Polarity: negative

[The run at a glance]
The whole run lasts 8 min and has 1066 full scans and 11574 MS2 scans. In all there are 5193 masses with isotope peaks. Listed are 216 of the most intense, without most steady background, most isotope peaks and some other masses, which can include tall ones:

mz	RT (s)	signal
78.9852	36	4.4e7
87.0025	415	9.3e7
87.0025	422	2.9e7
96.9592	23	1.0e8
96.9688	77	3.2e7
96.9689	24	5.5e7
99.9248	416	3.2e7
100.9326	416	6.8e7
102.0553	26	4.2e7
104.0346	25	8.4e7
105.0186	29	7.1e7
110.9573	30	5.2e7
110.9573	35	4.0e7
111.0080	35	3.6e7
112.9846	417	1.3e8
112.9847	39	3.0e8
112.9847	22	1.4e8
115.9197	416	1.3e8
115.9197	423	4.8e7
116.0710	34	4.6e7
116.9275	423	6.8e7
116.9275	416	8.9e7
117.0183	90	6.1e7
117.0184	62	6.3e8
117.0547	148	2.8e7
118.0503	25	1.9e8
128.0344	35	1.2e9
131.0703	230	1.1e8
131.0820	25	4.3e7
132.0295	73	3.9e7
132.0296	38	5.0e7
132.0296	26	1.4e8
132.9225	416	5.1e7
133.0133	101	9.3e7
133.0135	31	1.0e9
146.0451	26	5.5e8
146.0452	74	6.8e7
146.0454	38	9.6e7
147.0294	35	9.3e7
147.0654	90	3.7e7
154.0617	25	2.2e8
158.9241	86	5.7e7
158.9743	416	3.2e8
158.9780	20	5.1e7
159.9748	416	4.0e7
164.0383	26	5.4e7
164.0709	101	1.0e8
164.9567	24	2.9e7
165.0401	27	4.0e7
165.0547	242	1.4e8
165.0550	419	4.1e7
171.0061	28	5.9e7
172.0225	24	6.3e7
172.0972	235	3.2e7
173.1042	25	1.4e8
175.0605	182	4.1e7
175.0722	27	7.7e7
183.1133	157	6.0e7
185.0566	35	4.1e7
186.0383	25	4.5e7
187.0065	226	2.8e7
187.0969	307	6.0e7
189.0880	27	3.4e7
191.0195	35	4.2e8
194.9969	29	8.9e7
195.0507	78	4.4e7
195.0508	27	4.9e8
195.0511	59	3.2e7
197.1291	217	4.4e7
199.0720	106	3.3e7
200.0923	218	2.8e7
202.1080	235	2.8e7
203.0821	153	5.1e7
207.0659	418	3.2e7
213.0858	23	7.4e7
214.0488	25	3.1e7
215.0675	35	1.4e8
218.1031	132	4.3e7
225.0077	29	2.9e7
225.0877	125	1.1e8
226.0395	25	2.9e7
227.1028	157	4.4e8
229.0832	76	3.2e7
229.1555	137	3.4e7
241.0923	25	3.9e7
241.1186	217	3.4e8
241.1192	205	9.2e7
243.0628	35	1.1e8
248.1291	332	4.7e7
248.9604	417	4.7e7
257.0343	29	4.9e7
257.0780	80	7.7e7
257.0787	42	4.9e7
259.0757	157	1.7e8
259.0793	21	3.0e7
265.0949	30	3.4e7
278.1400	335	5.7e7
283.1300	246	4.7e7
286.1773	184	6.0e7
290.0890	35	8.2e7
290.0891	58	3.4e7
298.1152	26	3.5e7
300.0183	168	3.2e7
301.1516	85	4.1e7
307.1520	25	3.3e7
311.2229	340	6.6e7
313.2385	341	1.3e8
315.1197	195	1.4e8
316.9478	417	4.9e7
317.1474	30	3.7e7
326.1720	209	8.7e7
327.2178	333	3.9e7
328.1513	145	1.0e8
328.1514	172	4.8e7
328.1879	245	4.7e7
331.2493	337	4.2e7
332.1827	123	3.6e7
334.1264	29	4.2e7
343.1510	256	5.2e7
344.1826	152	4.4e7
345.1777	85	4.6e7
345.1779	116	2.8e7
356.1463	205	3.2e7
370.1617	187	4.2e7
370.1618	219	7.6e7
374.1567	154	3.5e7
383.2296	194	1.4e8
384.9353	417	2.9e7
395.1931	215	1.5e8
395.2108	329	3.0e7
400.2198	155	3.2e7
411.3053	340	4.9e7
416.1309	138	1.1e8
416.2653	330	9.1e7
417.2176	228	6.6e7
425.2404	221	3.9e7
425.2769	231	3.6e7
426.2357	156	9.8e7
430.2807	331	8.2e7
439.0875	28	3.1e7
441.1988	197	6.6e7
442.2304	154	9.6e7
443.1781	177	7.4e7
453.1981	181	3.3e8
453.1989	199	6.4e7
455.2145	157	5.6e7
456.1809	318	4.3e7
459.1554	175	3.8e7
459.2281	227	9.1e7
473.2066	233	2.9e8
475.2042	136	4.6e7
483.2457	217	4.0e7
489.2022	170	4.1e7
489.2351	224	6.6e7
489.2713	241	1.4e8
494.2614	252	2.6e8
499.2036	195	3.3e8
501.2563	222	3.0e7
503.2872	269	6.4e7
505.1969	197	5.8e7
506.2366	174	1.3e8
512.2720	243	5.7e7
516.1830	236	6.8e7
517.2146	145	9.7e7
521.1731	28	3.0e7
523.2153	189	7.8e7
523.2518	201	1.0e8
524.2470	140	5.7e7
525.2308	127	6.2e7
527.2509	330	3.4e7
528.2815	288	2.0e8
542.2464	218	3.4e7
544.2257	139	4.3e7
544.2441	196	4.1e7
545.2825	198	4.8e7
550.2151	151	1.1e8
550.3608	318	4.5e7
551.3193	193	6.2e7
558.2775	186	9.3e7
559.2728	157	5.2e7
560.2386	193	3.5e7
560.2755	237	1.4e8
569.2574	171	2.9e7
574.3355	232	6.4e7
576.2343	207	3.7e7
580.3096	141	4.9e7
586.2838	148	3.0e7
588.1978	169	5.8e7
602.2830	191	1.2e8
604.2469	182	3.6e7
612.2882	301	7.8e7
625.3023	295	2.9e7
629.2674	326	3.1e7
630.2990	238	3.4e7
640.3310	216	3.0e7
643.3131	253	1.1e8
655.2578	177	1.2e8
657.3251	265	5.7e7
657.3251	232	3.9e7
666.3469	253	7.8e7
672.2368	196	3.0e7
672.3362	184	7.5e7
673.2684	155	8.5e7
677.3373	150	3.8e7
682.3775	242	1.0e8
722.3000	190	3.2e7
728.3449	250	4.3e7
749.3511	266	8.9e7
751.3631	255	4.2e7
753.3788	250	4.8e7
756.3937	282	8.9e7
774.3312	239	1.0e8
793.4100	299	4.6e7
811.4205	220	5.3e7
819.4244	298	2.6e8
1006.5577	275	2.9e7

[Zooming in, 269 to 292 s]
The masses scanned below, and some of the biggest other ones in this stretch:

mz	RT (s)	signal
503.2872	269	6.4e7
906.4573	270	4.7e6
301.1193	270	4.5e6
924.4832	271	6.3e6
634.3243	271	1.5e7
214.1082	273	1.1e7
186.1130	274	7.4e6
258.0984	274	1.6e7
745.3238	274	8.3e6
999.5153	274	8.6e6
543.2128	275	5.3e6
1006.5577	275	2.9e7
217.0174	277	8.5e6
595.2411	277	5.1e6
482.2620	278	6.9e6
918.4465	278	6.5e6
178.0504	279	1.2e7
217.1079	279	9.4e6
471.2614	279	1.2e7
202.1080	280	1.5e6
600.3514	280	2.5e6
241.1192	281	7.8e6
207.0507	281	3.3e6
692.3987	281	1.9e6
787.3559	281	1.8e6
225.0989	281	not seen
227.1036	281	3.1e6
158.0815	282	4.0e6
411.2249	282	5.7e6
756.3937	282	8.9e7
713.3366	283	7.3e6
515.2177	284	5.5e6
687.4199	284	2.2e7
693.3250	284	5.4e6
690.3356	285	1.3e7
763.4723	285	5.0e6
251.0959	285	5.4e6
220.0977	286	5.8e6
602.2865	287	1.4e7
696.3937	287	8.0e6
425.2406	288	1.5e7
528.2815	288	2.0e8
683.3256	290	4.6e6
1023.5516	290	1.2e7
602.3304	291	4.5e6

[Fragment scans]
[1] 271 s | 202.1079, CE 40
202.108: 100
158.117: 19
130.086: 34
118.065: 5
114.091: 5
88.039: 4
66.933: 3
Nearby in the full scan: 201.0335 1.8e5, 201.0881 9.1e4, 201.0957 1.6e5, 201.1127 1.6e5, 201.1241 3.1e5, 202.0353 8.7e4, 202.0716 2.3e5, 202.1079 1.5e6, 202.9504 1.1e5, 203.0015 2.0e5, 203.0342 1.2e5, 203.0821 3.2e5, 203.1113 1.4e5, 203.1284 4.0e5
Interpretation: Composition C9H16NO4-; not identified further. (p = 1.00).
Annotated peaks: 88.039: C3H6NO2-; 114.091: C6H12NO- (loss of C3H4O3); 118.065: C8H8N-; 130.086: C6H12NO2- (loss of C3H4O2); 158.117: C8H16NO2- (loss of CO2); 202.108: precursor

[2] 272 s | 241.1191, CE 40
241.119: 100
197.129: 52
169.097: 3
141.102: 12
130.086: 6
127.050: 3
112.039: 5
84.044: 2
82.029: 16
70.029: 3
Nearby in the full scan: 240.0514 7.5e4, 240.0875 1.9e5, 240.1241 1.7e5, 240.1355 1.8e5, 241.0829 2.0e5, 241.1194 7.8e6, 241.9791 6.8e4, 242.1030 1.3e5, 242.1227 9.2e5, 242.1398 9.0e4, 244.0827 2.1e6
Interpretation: Composition C11H17N2O4-; not identified further. May be an in-source fragment. (p = 1.00).
Annotated peaks: 70.029: C3H4NO-; 82.029: C4H4NO-; 84.044: C4H6NO-; 112.039: C5H6NO2-; 127.050: C5H7N2O2-; 130.086: C6H12NO2-; 141.102: C7H13N2O-; 169.097: C8H13N2O2- (loss of C3H4O2); 197.129: C10H17N2O2- (loss of CO2); 241.119: precursor

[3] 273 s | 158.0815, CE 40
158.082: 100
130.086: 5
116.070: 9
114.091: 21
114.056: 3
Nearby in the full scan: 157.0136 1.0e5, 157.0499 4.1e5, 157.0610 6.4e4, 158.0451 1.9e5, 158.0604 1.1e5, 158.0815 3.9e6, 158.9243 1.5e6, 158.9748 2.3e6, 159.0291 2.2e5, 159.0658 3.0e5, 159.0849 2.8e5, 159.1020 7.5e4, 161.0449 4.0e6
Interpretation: Composition C7H12NO3-; not identified further. (p = 1.00). Likely class: Carboxylic acids and derivatives.
Annotated peaks: 114.056: C5H8NO2- (loss of C2H4O); 114.091: C6H12NO- (loss of CO2); 116.070: C5H10NO2- (loss of C2H2O); 130.086: C6H12NO2- (loss of CO); 158.082: precursor

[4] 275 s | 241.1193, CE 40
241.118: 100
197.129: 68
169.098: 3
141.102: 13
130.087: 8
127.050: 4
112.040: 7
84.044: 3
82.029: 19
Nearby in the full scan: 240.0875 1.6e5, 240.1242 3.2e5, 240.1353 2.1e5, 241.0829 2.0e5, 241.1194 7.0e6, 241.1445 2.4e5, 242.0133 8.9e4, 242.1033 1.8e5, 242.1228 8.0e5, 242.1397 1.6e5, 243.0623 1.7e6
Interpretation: Composition C11H17N2O4-; not identified further. May be an in-source fragment. (p = 1.00).
Annotated peaks: 82.029: C4H4NO-; 84.044: C4H6NO-; 112.040: C5H6NO2-; 127.050: C5H7N2O2-; 130.087: C6H12NO2-; 141.102: C7H13N2O-; 169.098: C8H13N2O2- (loss of C3H4O2); 197.129: C10H17N2O2- (loss of CO2); 241.118: precursor

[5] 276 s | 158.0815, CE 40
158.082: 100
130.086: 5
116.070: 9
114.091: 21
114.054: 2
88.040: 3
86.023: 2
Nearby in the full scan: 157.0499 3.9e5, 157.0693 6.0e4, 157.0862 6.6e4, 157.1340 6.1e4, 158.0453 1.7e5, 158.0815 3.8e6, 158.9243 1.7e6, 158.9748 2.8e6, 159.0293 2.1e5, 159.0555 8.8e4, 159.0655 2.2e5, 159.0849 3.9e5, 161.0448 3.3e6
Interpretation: Composition C7H12NO3-; not identified further. (p = 1.00).
Annotated peaks: 86.023: C3H4NO2- (loss of C4H8O); 88.040: C3H6NO2- (loss of C4H6O); 114.054: C5H8NO2- (loss of C2H4O); 114.091: C6H12NO- (loss of CO2); 116.070: C5H10NO2- (loss of C2H2O); 130.086: C6H12NO2- (loss of CO); 158.082: precursor

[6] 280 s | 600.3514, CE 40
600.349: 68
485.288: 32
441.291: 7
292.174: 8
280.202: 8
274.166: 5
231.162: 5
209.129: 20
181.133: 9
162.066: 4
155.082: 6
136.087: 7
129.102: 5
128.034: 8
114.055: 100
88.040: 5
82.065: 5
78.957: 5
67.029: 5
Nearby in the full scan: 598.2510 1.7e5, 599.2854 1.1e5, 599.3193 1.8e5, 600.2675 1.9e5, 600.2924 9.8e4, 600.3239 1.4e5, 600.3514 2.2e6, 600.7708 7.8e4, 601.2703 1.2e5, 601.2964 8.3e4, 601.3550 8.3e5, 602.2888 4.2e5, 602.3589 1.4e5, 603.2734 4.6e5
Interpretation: Low-mass fragments fit 128.034 C5H6NO3-, 114.055 C5H8NO2-, 67.029 C3H3N2-. Formula: undetermined. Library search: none.

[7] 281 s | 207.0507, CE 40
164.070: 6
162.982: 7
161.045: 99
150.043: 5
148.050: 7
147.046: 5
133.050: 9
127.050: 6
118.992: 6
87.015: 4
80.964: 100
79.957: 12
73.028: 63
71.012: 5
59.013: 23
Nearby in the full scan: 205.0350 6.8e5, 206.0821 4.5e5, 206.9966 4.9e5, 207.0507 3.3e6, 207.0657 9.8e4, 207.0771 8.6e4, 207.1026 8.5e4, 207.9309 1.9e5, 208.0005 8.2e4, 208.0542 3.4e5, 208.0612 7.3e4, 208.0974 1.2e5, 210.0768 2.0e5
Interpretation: Composition C7H11O7-; not identified further. (p = 0.99).
Annotated peaks: 59.013: C2H3O2-; 71.012: C3H3O2-; 73.028: C3H5O2-; 133.050: C5H9O4- (loss of C2H2O3); 161.045: C6H9O5- (loss of CH2O2)

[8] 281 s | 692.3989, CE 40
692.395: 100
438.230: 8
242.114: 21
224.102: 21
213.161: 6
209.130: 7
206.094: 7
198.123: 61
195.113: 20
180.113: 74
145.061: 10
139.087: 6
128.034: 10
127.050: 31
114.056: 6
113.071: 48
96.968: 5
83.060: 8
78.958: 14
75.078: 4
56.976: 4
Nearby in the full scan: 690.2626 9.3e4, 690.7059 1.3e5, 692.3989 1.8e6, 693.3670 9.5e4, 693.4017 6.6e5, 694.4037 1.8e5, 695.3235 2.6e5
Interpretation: Low-mass fragments fit 139.087 C7H11N2O-, 128.034 C5H6NO3-, 114.056 C5H8NO2-, 113.071 C5H9N2O-. Formula: undetermined. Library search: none.

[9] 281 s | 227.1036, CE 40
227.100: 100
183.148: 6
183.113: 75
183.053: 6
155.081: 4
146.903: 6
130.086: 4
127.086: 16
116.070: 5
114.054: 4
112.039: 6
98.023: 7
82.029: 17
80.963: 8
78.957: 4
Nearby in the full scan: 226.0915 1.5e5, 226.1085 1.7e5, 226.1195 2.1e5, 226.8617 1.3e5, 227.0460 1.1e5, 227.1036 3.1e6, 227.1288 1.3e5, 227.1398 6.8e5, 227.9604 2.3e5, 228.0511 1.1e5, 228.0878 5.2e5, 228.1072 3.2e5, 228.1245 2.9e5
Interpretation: [M-H]- of C10H16N2O4; probably Pyroglutamylvaline, CC(C)C(NC(=O)C1CCC(=O)N1)C(=O)O or a near isomer. (p = 0.76).
Annotated peaks: 82.029: C4H4NO-; 98.023: C4H4NO2-; 112.039: C5H6NO2-; 114.054: C5H8NO2-; 116.070: C5H10NO2-; 127.086: C6H11N2O-; 130.086: C6H12NO2- (loss of C4H3NO2); 155.081: C7H11N2O2- (loss of C3H4O2); 183.113: C9H15N2O2- (loss of CO2); 227.100: precursor

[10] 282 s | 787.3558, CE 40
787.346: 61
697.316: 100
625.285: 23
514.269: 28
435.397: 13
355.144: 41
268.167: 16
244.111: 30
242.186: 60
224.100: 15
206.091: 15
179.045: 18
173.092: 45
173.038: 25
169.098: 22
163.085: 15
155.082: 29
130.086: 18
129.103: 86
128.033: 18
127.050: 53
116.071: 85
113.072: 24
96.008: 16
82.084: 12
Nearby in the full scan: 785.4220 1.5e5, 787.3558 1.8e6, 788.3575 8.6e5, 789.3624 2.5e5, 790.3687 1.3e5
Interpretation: Low-mass fragments fit 116.071 C5H10NO2-, 113.072 C5H9N2O-. Formula: undetermined. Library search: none.

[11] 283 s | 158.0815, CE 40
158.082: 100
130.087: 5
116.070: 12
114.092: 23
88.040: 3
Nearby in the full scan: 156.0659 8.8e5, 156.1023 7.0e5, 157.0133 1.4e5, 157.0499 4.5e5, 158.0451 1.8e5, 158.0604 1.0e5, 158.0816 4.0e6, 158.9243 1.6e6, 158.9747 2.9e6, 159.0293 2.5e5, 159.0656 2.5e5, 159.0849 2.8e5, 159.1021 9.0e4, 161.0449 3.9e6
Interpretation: Composition C7H12NO3-; not identified further. (p = 1.00). Likely class: Carboxylic acids and derivatives.
Annotated peaks: 88.040: C3H6NO2- (loss of C4H6O); 114.092: C6H12NO- (loss of CO2); 116.070: C5H10NO2- (loss of C2H2O); 130.087: C6H12NO2- (loss of CO); 158.082: precursor

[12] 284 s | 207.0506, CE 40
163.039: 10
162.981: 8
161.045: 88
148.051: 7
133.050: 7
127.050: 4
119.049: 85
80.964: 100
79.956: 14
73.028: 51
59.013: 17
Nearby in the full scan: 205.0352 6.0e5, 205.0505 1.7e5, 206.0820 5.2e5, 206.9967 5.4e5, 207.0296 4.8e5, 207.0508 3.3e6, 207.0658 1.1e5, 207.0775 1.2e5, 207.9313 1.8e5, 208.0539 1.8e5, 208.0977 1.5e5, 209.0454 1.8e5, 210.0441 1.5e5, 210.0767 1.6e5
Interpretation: Composition C7H11O7-; not identified further.

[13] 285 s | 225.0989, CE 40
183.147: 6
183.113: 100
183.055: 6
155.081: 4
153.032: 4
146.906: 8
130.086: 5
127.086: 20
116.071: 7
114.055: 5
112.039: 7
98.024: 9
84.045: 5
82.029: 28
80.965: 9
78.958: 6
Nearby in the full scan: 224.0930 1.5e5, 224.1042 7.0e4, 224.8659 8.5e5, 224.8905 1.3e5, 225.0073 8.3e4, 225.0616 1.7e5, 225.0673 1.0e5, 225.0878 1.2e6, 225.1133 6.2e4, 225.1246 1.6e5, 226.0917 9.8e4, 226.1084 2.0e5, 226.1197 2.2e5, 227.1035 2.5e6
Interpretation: Low-mass fragments fit 116.071 C5H10NO2-, 112.039 C5H6NO2-, 98.024 C4H4NO2-. Formula: undetermined. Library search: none.

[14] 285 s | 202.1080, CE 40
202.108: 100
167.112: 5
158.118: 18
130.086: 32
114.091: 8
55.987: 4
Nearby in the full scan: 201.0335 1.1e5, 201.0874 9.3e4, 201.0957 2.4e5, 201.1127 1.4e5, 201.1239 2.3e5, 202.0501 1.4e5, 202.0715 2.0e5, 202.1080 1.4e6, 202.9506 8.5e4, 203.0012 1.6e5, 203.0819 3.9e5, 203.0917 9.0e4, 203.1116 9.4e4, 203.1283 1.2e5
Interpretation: Composition C9H16NO4-; not identified further. (p = 1.00).
Annotated peaks: 114.091: C6H12NO- (loss of C3H4O3); 130.086: C6H12NO2- (loss of C3H4O2); 158.118: C8H16NO2- (loss of CO2); 202.108: precursor

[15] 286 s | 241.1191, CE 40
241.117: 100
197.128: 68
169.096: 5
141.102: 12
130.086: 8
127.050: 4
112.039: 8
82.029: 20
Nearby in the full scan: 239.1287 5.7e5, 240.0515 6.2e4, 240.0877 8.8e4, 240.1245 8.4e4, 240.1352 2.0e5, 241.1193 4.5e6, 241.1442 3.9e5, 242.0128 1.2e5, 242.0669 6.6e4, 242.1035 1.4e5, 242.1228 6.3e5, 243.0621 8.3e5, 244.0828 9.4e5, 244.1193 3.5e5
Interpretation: Composition C11H17N2O4-; not identified further. May be an in-source fragment. (p = 1.00).
Annotated peaks: 82.029: C4H4NO-; 112.039: C5H6NO2-; 127.050: C5H7N2O2-; 130.086: C6H12NO2-; 141.102: C7H13N2O-; 169.096: C8H13N2O2- (loss of C3H4O2); 197.128: C10H17N2O2- (loss of CO2); 241.117: precursor

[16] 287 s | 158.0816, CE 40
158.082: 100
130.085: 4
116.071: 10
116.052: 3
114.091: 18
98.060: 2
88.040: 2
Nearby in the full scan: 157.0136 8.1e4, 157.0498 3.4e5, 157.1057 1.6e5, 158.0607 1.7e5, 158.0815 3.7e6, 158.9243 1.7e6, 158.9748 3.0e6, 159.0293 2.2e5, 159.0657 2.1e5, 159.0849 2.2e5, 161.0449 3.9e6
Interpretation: Composition C7H12NO3-; not identified further. (p = 1.00).
Annotated peaks: 88.040: C3H6NO2- (loss of C4H6O); 98.060: C5H8NO- (loss of C2H4O2); 114.091: C6H12NO- (loss of CO2); 116.071: C5H10NO2- (loss of C2H2O); 130.085: C6H12NO2- (loss of CO); 158.082: precursor

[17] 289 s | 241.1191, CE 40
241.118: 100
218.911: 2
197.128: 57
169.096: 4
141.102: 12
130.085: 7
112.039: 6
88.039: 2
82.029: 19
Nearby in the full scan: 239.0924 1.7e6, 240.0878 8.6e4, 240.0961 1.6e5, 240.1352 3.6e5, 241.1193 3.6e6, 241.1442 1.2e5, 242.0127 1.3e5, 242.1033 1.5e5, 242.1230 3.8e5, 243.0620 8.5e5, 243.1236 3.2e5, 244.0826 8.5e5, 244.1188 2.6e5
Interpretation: Composition C11H17N2O4-; not identified further. May be an in-source fragment. (p = 1.00).
Annotated peaks: 82.029: C4H4NO-; 88.039: C3H6NO2-; 112.039: C5H6NO2-; 130.085: C6H12NO2-; 141.102: C7H13N2O-; 169.096: C8H13N2O2- (loss of C3H4O2); 197.128: C10H17N2O2- (loss of CO2); 241.118: precursor

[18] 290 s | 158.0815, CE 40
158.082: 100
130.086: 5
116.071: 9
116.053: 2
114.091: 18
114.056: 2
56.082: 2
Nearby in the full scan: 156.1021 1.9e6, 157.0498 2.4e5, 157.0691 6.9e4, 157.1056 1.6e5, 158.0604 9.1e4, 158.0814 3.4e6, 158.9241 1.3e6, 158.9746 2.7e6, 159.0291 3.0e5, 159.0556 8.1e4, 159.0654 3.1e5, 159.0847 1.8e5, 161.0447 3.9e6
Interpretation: Composition C7H12NO3-; not identified further. (p = 1.00).
Annotated peaks: 114.056: C5H8NO2- (loss of C2H4O); 114.091: C6H12NO- (loss of CO2); 116.071: C5H10NO2- (loss of C2H2O); 130.086: C6H12NO2- (loss of CO); 158.082: precursor

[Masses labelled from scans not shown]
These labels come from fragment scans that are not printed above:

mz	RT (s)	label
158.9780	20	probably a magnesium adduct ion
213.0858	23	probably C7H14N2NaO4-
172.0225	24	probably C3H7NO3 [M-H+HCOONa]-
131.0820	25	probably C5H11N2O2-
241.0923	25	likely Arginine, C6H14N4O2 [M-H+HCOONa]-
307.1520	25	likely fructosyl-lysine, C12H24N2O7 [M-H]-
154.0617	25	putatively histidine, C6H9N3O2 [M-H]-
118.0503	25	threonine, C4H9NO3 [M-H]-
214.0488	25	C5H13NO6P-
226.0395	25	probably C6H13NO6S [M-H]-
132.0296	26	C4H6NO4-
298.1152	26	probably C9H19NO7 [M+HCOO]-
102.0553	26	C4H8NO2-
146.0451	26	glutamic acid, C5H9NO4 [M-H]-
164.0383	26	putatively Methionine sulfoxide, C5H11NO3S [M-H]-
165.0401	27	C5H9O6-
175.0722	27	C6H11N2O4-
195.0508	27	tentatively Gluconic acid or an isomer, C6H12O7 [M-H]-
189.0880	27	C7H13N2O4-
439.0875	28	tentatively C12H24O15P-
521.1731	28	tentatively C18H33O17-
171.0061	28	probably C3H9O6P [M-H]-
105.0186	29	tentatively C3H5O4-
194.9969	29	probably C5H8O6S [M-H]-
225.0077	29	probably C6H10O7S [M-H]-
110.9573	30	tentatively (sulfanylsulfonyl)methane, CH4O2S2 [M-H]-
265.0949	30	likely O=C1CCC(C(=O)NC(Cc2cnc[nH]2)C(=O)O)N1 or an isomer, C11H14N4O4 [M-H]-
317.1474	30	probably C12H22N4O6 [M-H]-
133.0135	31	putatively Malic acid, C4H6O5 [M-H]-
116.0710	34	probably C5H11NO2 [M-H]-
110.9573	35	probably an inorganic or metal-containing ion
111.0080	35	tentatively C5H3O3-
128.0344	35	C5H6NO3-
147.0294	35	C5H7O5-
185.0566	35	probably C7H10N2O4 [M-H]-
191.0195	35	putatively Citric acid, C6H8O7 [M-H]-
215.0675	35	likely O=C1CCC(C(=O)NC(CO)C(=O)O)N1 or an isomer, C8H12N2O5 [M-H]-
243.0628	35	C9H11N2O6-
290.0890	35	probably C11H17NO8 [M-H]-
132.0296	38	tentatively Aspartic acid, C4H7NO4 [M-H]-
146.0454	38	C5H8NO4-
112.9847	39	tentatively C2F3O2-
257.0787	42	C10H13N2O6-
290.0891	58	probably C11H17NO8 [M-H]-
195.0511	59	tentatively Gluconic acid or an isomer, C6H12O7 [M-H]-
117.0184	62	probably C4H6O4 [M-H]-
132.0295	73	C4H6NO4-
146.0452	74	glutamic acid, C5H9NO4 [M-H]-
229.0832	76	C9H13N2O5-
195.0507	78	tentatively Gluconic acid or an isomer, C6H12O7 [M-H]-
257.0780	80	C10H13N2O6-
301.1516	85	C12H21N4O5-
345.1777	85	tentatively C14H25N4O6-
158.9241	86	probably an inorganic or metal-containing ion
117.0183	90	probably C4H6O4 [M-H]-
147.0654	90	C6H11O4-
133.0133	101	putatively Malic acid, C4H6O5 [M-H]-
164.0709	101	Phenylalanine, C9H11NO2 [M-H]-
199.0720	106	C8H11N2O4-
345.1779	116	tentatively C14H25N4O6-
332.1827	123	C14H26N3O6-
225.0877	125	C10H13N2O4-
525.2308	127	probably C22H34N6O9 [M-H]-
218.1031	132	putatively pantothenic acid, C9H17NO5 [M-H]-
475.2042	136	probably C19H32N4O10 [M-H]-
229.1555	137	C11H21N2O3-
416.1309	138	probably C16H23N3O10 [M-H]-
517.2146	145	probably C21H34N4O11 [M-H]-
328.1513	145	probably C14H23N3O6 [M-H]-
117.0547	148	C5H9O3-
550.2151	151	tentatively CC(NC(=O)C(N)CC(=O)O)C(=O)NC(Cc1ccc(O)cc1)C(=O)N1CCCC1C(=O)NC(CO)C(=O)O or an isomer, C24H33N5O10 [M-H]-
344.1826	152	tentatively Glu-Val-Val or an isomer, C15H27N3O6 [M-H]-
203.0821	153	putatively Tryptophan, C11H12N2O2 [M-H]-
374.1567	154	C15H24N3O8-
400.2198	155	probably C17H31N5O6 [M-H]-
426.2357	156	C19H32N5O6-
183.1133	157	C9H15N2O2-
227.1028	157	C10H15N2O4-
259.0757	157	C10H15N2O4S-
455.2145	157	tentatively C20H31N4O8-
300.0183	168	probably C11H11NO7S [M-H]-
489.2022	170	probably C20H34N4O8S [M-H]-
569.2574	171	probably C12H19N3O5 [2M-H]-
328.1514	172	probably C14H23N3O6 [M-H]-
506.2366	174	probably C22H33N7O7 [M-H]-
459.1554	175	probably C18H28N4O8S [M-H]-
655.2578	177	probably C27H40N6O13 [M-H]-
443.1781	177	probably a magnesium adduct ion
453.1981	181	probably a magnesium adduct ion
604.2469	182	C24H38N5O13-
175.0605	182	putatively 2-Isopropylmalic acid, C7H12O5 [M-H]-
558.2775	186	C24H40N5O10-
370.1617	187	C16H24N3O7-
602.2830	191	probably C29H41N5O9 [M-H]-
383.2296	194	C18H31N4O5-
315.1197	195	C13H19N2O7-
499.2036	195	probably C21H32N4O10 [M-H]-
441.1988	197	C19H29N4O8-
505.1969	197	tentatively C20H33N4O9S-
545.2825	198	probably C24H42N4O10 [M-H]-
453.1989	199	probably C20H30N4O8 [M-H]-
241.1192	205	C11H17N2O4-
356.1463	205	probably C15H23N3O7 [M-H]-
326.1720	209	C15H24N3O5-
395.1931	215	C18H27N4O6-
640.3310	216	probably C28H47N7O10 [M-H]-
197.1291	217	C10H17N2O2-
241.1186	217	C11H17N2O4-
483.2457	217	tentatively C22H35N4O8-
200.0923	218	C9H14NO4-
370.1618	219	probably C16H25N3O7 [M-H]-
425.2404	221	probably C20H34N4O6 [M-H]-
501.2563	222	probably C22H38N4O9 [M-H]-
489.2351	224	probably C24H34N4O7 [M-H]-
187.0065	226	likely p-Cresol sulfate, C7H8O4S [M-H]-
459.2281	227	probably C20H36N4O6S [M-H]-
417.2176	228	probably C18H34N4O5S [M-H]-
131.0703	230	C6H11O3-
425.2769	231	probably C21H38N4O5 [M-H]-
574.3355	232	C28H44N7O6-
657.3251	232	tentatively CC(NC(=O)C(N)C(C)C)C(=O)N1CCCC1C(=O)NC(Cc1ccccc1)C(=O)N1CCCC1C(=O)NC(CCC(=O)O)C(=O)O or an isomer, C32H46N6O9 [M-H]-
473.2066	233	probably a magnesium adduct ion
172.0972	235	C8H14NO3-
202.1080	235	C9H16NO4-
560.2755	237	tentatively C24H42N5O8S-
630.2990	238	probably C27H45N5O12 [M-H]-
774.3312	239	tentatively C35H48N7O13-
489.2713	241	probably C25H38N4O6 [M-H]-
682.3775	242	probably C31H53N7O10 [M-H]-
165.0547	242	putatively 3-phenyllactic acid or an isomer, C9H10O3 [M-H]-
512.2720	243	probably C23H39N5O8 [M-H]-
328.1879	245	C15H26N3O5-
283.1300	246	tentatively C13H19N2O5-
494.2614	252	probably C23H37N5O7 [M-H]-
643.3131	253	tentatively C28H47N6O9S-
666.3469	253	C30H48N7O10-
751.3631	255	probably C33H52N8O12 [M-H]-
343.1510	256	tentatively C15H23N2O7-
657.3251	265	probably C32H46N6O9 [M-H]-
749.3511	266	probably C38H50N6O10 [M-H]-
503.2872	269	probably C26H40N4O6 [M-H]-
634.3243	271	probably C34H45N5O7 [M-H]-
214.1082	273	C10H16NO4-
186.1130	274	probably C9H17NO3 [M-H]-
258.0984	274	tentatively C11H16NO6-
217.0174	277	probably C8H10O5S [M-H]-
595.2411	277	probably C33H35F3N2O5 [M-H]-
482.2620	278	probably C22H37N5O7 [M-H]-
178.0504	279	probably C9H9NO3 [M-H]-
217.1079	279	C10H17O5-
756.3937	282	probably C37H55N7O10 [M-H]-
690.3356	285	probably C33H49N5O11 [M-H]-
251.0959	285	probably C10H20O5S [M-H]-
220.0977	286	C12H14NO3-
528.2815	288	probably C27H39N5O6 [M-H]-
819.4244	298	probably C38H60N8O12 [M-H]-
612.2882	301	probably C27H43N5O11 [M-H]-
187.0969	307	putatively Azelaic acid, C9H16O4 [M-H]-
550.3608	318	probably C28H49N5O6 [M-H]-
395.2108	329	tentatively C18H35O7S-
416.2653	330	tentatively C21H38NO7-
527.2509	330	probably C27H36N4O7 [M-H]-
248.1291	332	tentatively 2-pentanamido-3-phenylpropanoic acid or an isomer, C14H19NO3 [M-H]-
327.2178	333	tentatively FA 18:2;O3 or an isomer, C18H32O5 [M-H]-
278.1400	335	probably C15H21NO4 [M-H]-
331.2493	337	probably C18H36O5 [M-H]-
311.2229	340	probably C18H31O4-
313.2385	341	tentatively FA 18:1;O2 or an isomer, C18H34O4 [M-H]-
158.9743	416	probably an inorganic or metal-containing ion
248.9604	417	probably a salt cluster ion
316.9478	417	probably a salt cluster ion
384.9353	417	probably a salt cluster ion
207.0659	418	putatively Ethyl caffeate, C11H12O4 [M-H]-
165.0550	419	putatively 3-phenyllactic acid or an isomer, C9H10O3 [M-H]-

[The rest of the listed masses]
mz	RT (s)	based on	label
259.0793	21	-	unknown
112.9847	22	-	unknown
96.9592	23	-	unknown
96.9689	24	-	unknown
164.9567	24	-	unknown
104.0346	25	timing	probably [M-H]- of the molecule that gives 172.0225 (C3H7NO3)
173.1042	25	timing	probably [M-H]- of the molecule that gives 241.0923 (likely Arginine)
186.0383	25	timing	probably [M-H+HCOONa]- of the molecule that gives 118.0503 (threonine)
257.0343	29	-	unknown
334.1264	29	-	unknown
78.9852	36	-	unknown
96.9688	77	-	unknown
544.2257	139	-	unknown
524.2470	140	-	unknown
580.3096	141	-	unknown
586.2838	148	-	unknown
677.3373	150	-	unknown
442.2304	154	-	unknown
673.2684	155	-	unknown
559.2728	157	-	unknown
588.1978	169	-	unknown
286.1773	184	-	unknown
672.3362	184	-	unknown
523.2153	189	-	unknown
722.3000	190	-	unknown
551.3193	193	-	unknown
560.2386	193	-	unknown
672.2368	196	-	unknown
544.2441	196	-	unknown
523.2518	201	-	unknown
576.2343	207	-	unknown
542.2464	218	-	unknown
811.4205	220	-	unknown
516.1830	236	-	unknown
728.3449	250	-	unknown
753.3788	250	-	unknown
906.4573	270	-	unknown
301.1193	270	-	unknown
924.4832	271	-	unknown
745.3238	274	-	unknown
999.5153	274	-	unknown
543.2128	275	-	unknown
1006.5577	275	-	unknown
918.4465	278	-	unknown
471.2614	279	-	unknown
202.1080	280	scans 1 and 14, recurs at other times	C9H16NO4- (perhaps background, or a peak's tail)
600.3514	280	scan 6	unknown
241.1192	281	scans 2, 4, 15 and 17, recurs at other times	C11H17N2O4- (perhaps background, or a peak's tail)
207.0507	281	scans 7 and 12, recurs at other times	C7H11O7- (perhaps background, or a peak's tail)
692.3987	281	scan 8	unknown
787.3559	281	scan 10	unknown
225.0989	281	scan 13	unknown
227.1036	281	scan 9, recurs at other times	likely Pyroglutamylvaline or an isomer, C10H16N2O4 [M-H]- (perhaps background, or a peak's tail)
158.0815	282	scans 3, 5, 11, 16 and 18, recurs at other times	C7H12NO3- (perhaps background, or a peak's tail)
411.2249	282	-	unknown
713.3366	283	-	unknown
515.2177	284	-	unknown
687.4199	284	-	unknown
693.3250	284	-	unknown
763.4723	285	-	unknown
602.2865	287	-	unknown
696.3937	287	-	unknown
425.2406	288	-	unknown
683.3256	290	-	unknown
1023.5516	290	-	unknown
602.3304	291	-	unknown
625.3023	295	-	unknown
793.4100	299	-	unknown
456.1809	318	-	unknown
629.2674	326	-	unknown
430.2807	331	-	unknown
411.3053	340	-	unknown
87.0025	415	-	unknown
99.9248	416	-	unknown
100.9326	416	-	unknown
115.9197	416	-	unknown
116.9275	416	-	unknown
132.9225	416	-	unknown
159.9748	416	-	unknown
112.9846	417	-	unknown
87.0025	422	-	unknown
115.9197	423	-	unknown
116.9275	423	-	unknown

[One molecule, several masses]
- At 24 s, 2 masses probably come from one molecule, C3H7NO3: 172.0225 [M-H+HCOONa]- and 104.0346 [M-H]-.
- At 25 s, 2 masses probably come from one molecule, likely Arginine (C6H14N4O2): 241.0923 [M-H+HCOONa]- and 173.1042 [M-H]-.
- At 25 s, 2 masses probably come from one molecule, threonine (C4H9NO3): 118.0503 [M-H]- and 186.0383 [M-H+HCOONa]-.